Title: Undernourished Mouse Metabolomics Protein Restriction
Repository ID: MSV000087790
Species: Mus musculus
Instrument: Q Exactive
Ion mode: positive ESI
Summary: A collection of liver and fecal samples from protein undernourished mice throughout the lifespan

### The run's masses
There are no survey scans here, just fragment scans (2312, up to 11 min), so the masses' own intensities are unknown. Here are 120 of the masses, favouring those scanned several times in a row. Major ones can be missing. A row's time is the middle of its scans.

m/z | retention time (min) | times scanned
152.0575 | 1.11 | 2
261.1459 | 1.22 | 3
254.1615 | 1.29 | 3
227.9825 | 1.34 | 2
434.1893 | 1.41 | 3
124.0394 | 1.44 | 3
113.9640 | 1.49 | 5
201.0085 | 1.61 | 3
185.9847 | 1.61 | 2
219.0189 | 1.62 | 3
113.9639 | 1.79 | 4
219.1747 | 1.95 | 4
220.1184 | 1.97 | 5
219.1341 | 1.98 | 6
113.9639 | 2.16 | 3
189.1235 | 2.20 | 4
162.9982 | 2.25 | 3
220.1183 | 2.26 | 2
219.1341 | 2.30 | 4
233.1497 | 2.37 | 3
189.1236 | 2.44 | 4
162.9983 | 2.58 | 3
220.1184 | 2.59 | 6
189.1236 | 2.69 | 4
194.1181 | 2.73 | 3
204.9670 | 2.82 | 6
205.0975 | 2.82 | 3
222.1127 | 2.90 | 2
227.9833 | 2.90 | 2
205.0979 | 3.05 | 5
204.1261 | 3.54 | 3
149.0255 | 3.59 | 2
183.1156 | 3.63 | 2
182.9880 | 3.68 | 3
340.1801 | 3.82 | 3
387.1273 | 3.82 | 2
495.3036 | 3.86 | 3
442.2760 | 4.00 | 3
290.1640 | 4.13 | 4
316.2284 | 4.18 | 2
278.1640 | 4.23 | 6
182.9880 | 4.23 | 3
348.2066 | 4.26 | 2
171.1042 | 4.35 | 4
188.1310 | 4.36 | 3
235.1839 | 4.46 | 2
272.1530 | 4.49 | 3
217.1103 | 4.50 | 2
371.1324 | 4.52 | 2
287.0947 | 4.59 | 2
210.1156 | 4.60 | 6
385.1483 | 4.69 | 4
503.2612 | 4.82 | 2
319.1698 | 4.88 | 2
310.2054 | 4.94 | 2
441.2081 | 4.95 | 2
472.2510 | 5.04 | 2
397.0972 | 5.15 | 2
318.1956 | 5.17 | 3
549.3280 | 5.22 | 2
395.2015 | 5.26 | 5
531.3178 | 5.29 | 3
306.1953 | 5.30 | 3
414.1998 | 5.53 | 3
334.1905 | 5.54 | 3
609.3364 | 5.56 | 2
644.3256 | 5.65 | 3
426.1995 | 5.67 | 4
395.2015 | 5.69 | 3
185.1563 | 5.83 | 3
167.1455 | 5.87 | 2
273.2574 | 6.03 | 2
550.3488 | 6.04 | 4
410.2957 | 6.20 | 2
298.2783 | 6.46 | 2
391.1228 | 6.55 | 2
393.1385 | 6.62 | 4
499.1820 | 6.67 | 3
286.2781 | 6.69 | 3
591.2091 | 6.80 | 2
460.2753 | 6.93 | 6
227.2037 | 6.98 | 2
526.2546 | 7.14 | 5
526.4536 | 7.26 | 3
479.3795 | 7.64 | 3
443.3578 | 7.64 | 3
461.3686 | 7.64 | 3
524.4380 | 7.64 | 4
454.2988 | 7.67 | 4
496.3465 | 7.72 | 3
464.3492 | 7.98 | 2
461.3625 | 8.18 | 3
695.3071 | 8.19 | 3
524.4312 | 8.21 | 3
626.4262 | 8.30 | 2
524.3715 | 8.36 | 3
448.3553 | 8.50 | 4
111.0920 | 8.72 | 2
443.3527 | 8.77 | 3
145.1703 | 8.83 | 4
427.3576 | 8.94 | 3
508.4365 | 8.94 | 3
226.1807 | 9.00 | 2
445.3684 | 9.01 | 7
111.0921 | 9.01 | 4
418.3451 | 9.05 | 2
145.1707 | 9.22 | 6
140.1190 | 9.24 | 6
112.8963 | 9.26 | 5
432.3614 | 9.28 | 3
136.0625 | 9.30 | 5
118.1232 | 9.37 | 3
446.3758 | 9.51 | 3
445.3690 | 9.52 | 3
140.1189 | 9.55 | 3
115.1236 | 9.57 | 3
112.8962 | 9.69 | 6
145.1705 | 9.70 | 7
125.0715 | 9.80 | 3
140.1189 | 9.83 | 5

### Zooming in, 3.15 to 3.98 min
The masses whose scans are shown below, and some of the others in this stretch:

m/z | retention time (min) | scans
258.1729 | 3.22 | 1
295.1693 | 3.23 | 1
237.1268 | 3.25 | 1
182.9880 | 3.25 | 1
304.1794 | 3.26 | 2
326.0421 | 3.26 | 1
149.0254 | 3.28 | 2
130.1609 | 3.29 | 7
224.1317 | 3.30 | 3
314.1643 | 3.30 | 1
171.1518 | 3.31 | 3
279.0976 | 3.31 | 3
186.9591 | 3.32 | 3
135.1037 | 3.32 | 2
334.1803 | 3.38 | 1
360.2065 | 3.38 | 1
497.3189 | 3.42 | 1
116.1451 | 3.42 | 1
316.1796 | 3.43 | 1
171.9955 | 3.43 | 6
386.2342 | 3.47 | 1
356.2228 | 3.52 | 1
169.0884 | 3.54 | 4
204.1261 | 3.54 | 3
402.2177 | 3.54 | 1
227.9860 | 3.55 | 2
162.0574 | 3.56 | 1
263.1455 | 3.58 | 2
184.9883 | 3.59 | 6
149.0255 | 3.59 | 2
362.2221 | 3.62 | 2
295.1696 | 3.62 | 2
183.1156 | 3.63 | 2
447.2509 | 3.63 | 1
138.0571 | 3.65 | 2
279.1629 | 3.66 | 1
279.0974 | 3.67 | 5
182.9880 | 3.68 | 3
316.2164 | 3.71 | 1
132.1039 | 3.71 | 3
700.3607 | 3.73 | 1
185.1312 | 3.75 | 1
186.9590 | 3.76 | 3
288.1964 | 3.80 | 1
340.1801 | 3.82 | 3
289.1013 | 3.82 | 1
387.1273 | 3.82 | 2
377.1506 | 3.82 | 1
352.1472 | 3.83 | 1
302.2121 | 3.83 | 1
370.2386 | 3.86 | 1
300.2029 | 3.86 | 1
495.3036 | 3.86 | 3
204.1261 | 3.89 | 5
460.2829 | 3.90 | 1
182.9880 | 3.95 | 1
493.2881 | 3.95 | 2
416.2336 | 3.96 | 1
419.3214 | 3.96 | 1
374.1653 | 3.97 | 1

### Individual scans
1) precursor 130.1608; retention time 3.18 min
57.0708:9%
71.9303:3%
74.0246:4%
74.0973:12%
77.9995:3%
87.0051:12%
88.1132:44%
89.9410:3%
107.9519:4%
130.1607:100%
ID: Tentative composition C8H20N+. Class: Organonitrogen compounds. This scan alone may not settle the call.
Fragment ions: 57.0708: C4H9+ (loss of C4H11N) | 74.0973: C4H12N+ (loss of C4H8) | 88.1132: C5H14N+ (loss of C3H6) | 130.1607: precursor

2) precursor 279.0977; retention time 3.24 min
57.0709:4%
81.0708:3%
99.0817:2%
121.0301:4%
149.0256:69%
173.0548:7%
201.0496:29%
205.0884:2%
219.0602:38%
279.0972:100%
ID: Tentative composition C13H20KO4+. Another ion of the same compound would help confirm this. Much of the strong signal is not assigned to this ion.

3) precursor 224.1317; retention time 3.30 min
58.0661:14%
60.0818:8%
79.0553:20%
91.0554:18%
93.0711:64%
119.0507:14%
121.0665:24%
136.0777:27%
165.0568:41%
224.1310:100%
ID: Ranked ion formulas (unconfirmed): C9H22NO3S+, score 0.55. Under C9H22NO3S+: fragments: 165.0568 C6H13O3S+, 136.0777 C5H14NOS+, 93.0711 C7H9+, 91.0554 C7H7+, 79.0553 C6H7+, 60.0818 C3H10N+, 58.0661 C3H8N+. Precursor loses C3H9N to 165.0568.

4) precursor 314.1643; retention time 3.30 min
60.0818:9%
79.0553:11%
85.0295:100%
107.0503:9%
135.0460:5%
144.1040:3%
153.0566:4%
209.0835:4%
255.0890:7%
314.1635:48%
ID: Tentative composition C15H24NO6+. This scan alone may not settle the call.
Fragment ions: 60.0818: C3H10N+ | 79.0553: C6H7+ | 85.0295: C4H5O2+ | 107.0503: C7H7O+ | 135.0460: C8H7O2+ (loss of C7H17NO4) | 153.0566: C8H9O3+ (loss of C7H15NO3) | 255.0890: C12H15O6+ (loss of C3H9N) | 314.1635: precursor

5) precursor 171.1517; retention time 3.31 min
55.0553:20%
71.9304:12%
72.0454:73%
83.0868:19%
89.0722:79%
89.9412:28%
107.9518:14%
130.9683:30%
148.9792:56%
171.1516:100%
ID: Tentatively 3-Cyclohexyl-1,1-dimethylurea, CN(C)C(=O)NC1CCCCC1 (C9H18N2O, [M+H]+).
Fragment ions: 55.0553: C4H7+ (loss of C5H12N2O) | 72.0454: C3H6NO+ (loss of C6H13N) | 83.0868: C6H11+ (loss of C3H8N2O) | 89.0722: C3H9N2O+ (loss of C6H10)
Candidates for C9H18N2O [M+H]+, with the chance of each: 3-Cyclohexyl-1,1-dimethylurea, CN(C)C(=O)NC1CCCCC1: 0.59 | something else: 0.41

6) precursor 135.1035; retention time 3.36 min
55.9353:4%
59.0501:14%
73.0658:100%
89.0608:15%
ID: Likely 2-(2-Ethoxyethoxy)ethanol, CCOCCOCCO (C6H14O3, [M+H]+). Class: Organooxygen compounds.
Fragment ions: 59.0501: C3H7O+ (loss of C3H8O2) | 73.0658: C4H9O+ (loss of C2H6O2) | 89.0608: C4H9O2+ (loss of C2H6O)
Candidates for C6H14O3 [M+H]+, with the chance of each: 2-(2-Ethoxyethoxy)ethanol, CCOCCOCCO: 0.80 | something else: 0.20

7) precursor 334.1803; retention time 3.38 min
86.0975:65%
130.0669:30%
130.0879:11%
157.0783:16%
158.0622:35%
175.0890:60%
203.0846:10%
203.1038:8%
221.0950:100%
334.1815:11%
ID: Tentative composition C17H24N3O4+. This scan alone may not settle the call.
Fragment ions: 86.0975: C5H12N+ | 130.0669: C9H8N+ | 130.0879: C6H12NO2+ | 203.0846: C16H11+ | 203.1038: C8H15N2O4+ (loss of C9H9N) | 221.0950: C16H13O+
Candidates for C17H23N3O4 [M+H]+, with the chance of each: CC(C)CC(NC(=O)C(N)CC1C(=O)Nc2ccccc21)C(=O)O: 0.09 | CC(C)CC(N)C(=O)NC(CC1C(=O)Nc2ccccc21)C(=O)O (in silico): 0.05 | something else: 0.86

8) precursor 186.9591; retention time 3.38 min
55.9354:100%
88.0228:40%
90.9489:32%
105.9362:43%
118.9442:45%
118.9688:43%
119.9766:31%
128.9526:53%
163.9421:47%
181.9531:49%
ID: Likely inorganic or metal-containing ion.

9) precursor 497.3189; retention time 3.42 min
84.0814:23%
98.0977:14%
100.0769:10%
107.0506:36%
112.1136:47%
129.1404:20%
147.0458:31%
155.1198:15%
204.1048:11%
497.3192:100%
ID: Likely formula C28H40N4O4 ([M+H]+, ion C28H41N4O4+). This scan alone may not settle the call.
Fragment ions: 84.0814: C5H10N+ | 98.0977: C6H12N+ | 100.0769: C5H10NO+ | 107.0506: C7H7O+ | 112.1136: C7H14N+ | 129.1404: C7H17N2+ | 147.0458: C9H7O2+ | 155.1198: C8H15N2O+
Candidates for C28H40N4O4 [M+H]+, with the chance of each: O=C1CC(c2ccc(O)cc2)NCCCNCCCCN(C(=O)CCc2ccc(O)cc2)CCCN1 (in silico): 0.16 | something else: 0.84

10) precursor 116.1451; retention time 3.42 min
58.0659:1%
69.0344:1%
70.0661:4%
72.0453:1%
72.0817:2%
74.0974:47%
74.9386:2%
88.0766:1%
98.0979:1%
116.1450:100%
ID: Likely formula C7H17N ([M+H]+, ion C7H18N+). Class: Organonitrogen compounds. This scan alone may not settle the call.
Fragment ions: 74.0974: C4H12N+ (loss of C3H6) | 116.1450: precursor
Candidates for C7H17N [M+H]+, with the chance of each: Butylisopropylamine, CCCCNC(C)C: 0.16 | methanidyl(dipropyl)azanium, [CH2-][NH+](CCC)CCC: 0.03 | something else: 0.81

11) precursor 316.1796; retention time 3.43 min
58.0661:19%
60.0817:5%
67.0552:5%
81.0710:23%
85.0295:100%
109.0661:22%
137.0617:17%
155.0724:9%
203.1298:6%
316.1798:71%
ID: Likely formula C15H25NO6 ([M+H]+, ion C15H26NO6+).
Fragment ions: 58.0661: C3H8N+ | 60.0817: C3H10N+ | 67.0552: C5H7+ | 81.0710: C6H9+ | 85.0295: C4H5O2+ | 109.0661: C7H9O+ | 137.0617: C8H9O2+ (loss of C7H17NO4) | 203.1298: C10H19O4+ (loss of C5H7NO2)

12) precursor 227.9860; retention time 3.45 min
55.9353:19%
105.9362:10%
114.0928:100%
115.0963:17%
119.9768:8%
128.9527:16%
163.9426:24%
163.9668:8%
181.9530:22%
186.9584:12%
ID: Likely inorganic or metal-containing ion.

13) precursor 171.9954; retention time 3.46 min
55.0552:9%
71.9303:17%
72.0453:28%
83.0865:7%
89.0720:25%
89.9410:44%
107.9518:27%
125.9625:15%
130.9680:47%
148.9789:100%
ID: Likely inorganic or metal-containing ion.

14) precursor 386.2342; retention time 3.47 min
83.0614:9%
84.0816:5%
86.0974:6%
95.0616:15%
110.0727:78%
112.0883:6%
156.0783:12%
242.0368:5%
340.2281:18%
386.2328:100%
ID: Tentative composition C18H32N3O6+. Class: Carboxylic acids and derivatives.
Fragment ions: 83.0614: C4H7N2+ | 84.0816: C5H10N+ | 86.0974: C5H12N+ | 95.0616: C5H7N2+ | 386.2328: precursor

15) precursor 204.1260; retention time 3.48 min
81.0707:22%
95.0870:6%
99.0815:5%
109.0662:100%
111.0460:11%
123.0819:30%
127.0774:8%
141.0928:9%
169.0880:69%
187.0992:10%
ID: Precursor loses H2O + NH3 to 169.0880. Low-mass fragments fit 141.0928 C8H13O2+, 127.0774 C7H11O2+, 95.0870 C7H11+, 81.0707 C6H9+.

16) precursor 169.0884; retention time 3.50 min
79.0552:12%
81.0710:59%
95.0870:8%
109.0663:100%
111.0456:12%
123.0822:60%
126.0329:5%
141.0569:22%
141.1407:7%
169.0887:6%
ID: Tentative composition C9H13O3+. This scan alone may not settle the call.
Fragment ions: 79.0552: C6H7+ (loss of C3H6O3) | 81.0710: C6H9+ (loss of C3H4O3) | 95.0870: C7H11+ (loss of C2H2O3) | 109.0663: C7H9O+ (loss of C2H4O2) | 111.0456: C6H7O2+ (loss of C3H6O) | 123.0822: C8H11O+ (loss of CH2O2)

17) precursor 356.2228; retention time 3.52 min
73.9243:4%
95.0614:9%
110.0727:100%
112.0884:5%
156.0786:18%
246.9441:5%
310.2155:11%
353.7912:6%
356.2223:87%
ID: Tentative composition C17H30N3O5+. This scan alone may not settle the call.
Fragment ions: 95.0614: C5H7N2+ | 310.2155: C16H28N3O3+ (loss of CH2O2) | 356.2223: precursor

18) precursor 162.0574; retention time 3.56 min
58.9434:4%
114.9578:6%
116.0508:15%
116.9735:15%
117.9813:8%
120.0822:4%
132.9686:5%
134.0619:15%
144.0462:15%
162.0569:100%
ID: Likely formula C6H11NO2S ([M+H]+, ion C6H12NO2S+).

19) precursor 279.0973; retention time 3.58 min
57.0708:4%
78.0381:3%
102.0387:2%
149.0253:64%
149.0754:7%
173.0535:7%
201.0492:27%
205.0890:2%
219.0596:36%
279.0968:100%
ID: Precursor loses C6H6 to 201.0492. Low-mass fragments fit 57.0708 C4H9+.

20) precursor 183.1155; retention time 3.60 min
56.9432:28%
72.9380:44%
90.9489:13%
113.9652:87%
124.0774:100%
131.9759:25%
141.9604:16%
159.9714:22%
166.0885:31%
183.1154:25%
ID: Tentative composition C9H15N2O2+. This scan alone may not settle the call. Much of the strong signal is not assigned to this ion.

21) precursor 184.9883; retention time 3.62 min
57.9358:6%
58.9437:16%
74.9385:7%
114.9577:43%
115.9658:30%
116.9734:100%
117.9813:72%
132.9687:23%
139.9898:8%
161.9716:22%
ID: Likely inorganic or metal-containing ion.

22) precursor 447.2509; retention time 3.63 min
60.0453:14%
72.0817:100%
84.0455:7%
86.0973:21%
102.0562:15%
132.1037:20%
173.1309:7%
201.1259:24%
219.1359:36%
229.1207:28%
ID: Tentative composition C19H35N4O8+. This scan alone may not settle the call.
Fragment ions: 60.0453: C2H6NO+ | 72.0817: C4H10N+ | 84.0455: C4H6NO+ | 86.0973: C5H12N+ | 102.0562: C4H8NO2+ | 132.1037: C6H14NO2+ | 173.1309: C13H17+

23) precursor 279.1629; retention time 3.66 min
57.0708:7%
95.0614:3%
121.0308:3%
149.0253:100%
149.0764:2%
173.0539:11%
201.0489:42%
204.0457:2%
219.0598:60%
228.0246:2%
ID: Tentative composition C16H23O4+. This scan alone may not settle the call.

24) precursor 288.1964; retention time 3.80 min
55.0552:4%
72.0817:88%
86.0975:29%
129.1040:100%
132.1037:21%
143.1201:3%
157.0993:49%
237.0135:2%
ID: Low-mass fragments fit 132.1037 C6H14NO2+, 129.1040 C6H13N2O+, 86.0975 C5H12N+, 72.0817 C4H10N+. Often a marker: 86.0975 (leucine or isoleucine immonium); isomers are possible.

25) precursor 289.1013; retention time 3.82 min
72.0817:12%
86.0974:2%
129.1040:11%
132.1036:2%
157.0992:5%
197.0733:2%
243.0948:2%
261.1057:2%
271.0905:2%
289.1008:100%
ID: Ranked ion formulas (unconfirmed): C15H17N2O2S+, score 0.58; C15H14FN2O3+, score 0.42. The first would be C15H16N2O2S as [M+H]+. Under C15H17N2O2S+: assigned product ions: 271.0905 C15H15N2OS+, 261.1057 C14H17N2OS+, 243.0948 C14H15N2S+, 157.0992 C7H13N2O2+, 86.0974 C5H12N+, 72.0817 C4H10N+. Precursor loses H2O to 271.0905, CO to 261.1057, CH2O2 to 243.0948.

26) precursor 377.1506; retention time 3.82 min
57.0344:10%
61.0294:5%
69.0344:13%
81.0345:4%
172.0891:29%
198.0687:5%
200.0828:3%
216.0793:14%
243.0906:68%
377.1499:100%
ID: Likely Riboflavin, Cc1cc2nc3c(=O)[nH]c(=O)nc-3n(CC(O)C(O)C(O)CO)c2cc1C (C17H20N4O6, [M+H]+). Class: Pteridines and derivatives. This scan alone may not settle the call.
Fragment ions: 57.0344: C3H5O+ | 61.0294: C2H5O2+ | 69.0344: C4H5O+ | 81.0345: C5H5O+ | 200.0828: C11H10N3O+ (loss of C6H11NO5) | 243.0906: C12H11N4O2+ (loss of C5H10O4) | 377.1499: precursor
Candidates for C17H20N4O6 [M+H]+, with the chance of each: Riboflavin, Cc1cc2nc3c(=O)[nH]c(=O)nc-3n(CC(O)C(O)C(O)CO)c2cc1C: 0.71 | Cc1cc2nc3[nH]c(=O)n(CC(O)C(O)C(O)CO)c(=O)c3nc2cc1C: 0.06 | Cc1cc2nc(-c3nnco3)c(=O)n(CC(O)C(O)C(O)CO)c2cc1C: 0.05 | something else: 0.18

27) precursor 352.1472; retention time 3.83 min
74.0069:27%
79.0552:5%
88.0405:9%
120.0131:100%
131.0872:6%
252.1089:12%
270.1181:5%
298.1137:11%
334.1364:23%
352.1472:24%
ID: Tentative composition C14H26NO7S+. This scan alone may not settle the call.
Fragment ions: 74.0069: C2H4NS+ | 79.0552: C6H7+ | 88.0405: C3H6NO2+ | 120.0131: C3H6NO2S+ | 252.1089: C9H18NO7+ (loss of C5H8S) | 270.1181: C13H20NO3S+ | 298.1137: C14H20NO4S+ (loss of 3 H2O)

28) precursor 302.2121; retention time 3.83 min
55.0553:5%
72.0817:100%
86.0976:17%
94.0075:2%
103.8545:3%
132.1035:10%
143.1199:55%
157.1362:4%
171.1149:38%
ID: Tentative composition C14H28N3O4+. This scan alone may not settle the call.
Fragment ions: 55.0553: C4H7+ | 72.0817: C4H10N+ | 86.0976: C5H12N+ | 132.1035: C6H14NO2+ (loss of C8H14N2O2) | 143.1199: C7H15N2O+ (loss of C7H13NO3) | 171.1149: C8H15N2O2+ (loss of C6H13NO2)

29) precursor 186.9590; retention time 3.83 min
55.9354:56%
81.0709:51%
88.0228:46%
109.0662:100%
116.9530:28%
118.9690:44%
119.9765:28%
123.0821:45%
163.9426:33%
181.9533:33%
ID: Likely inorganic or metal-containing ion.

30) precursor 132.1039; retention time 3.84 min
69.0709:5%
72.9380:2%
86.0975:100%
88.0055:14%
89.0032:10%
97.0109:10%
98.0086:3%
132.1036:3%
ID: Tentative composition C6H14NO2+. This scan alone may not settle the call.
Fragment ions: 69.0709: C5H9+ (loss of CH5NO2) | 86.0975: C5H12N+ (loss of CH2O2) | 132.1036: precursor
Candidates for C6H13NO2 [M+H]+, with the chance of each: Leucine, CC(C)CC(N)C(=O)O: 0.08 | Isoleucine, CCC(C)C(N)C(=O)O: 0.04 | Norleucine, CCCCC(N)C(=O)O: 0.03 | something else: 0.85

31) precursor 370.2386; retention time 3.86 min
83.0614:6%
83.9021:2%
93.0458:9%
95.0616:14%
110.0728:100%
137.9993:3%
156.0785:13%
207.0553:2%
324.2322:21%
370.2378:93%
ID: Tentative composition C18H32N3O5+. This scan alone may not settle the call.
Fragment ions: 83.0614: C4H7N2+ | 93.0458: C5H5N2+ | 95.0616: C5H7N2+ | 324.2322: C17H30N3O3+ (loss of CH2O2) | 370.2378: precursor

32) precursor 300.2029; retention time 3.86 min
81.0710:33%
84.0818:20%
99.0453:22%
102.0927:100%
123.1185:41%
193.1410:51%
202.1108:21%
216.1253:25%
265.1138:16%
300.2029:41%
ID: Low-mass fragments fit 123.1185 C9H15+, 84.0818 C5H10N+, 81.0710 C6H9+. Often a marker: 84.0818 (lysine or pipecolate immonium); isomers are possible.

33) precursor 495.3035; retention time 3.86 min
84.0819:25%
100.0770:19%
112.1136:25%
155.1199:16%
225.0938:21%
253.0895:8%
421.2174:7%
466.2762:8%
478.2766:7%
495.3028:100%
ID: Likely formula C28H38N4O4 ([M+H]+, ion C28H39N4O4+). This scan alone may not settle the call.
Fragment ions: 84.0819: C5H10N+ | 100.0770: C5H10NO+ | 112.1136: C7H14N+ | 155.1199: C8H15N2O+ | 225.0938: C15H13O2+ | 421.2174: C25H29N2O4+ (loss of C3H10N2) | 495.3028: precursor
Candidates for C28H38N4O4 [M+H]+, with the chance of each: O=C1CC2NCCCNCCCCN(CCCN1)C(=O)CCc1ccc(O)c(c1)Oc1ccc2cc1 (in silico): 0.10 | O=C1CC(c2ccc(O)cc2)NCCCNCCCCN(C(=O)C=Cc2ccc(O)cc2)CCCN1: 0.03 | something else: 0.87

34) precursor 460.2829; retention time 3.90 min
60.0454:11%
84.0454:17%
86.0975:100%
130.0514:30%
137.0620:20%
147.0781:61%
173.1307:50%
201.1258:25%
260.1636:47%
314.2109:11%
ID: Likely formula C20H37N5O7 ([M+H]+, ion C20H38N5O7+).
Fragment ions: 60.0454: C2H6NO+ | 84.0454: C4H6NO+ | 86.0975: C5H12N+ | 130.0514: C5H8NO3+ | 147.0781: C5H11N2O3+ | 260.1636: C11H22N3O4+

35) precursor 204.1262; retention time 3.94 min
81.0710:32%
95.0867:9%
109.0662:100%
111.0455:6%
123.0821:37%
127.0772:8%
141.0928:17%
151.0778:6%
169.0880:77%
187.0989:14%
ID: Precursor loses NH3 to 187.0989, H2O + NH3 to 169.0880. Low-mass fragments fit 141.0928 C8H13O2+, 127.0772 C7H11O2+, 95.0867 C7H11+, 81.0710 C6H9+.

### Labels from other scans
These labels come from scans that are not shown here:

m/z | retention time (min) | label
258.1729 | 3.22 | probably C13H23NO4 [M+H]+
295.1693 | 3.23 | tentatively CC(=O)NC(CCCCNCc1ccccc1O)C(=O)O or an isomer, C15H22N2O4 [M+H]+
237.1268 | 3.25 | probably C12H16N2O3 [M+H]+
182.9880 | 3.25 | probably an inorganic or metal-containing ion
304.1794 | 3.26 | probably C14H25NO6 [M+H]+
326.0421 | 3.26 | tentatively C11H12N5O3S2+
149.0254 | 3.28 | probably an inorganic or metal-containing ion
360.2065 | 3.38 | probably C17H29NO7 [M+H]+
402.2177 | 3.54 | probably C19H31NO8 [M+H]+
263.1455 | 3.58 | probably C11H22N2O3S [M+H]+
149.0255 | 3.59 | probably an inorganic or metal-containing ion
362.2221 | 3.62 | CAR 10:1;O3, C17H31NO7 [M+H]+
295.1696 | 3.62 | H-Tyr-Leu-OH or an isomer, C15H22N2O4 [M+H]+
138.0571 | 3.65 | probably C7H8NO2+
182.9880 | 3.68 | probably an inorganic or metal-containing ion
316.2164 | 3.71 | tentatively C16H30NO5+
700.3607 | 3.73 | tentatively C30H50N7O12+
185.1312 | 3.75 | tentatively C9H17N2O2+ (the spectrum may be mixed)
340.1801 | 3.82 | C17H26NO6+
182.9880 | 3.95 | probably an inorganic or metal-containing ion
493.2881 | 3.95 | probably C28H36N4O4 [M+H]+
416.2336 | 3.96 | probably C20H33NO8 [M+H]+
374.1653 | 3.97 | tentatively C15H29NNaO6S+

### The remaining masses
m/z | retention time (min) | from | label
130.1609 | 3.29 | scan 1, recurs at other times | tentatively C8H20N+ (perhaps background, or a peak's tail)
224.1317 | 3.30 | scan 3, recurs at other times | unassigned (perhaps background, or a peak's tail)
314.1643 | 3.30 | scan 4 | tentatively C15H24NO6+
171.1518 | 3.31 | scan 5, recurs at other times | tentatively 3-Cyclohexyl-1,1-dimethylurea, C9H18N2O [M+H]+ (perhaps background, or a peak's tail)
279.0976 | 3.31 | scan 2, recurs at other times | tentatively C13H20KO4+ (the spectrum may be mixed) (perhaps background, or a peak's tail)
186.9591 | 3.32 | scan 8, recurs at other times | probably an inorganic or metal-containing ion (perhaps background, or a peak's tail)
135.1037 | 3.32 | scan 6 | likely 2-(2-Ethoxyethoxy)ethanol, C6H14O3 [M+H]+, usually a lab contaminant
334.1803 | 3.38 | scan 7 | tentatively C17H24N3O4+
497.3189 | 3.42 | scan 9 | probably C28H40N4O4 [M+H]+
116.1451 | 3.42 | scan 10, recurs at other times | probably C7H17N [M+H]+ (perhaps background, or a peak's tail)
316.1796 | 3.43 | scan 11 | probably C15H25NO6 [M+H]+
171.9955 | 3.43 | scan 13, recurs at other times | probably an inorganic or metal-containing ion (perhaps background, or a peak's tail)
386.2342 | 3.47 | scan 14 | tentatively C18H32N3O6+
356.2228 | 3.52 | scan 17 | tentatively C17H30N3O5+
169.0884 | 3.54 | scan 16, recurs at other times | tentatively C9H13O3+ (perhaps background, or a peak's tail)
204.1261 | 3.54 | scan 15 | unassigned
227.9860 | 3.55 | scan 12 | probably an inorganic or metal-containing ion
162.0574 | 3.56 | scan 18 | probably C6H11NO2S [M+H]+
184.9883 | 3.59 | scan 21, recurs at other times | probably an inorganic or metal-containing ion (perhaps background, or a peak's tail)
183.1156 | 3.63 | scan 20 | tentatively C9H15N2O2+ (the spectrum may be mixed)
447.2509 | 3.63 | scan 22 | tentatively C19H35N4O8+
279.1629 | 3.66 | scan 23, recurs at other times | tentatively C16H23O4+ (perhaps background, or a peak's tail)
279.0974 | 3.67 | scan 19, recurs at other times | unassigned (perhaps background, or a peak's tail)
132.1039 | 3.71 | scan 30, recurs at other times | tentatively C6H14NO2+ (perhaps background, or a peak's tail)
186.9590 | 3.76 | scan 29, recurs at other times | probably an inorganic or metal-containing ion (perhaps background, or a peak's tail)
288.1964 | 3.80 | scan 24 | unassigned
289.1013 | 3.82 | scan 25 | unassigned
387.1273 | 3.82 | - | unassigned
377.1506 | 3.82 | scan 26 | likely Riboflavin, C17H20N4O6 [M+H]+
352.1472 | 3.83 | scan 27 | tentatively C14H26NO7S+
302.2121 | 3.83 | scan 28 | tentatively C14H28N3O4+
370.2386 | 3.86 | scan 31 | tentatively C18H32N3O5+
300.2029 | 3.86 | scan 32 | unassigned
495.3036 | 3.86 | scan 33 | probably C28H38N4O4 [M+H]+
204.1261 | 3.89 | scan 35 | unassigned
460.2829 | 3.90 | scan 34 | probably C20H37N5O7 [M+H]+
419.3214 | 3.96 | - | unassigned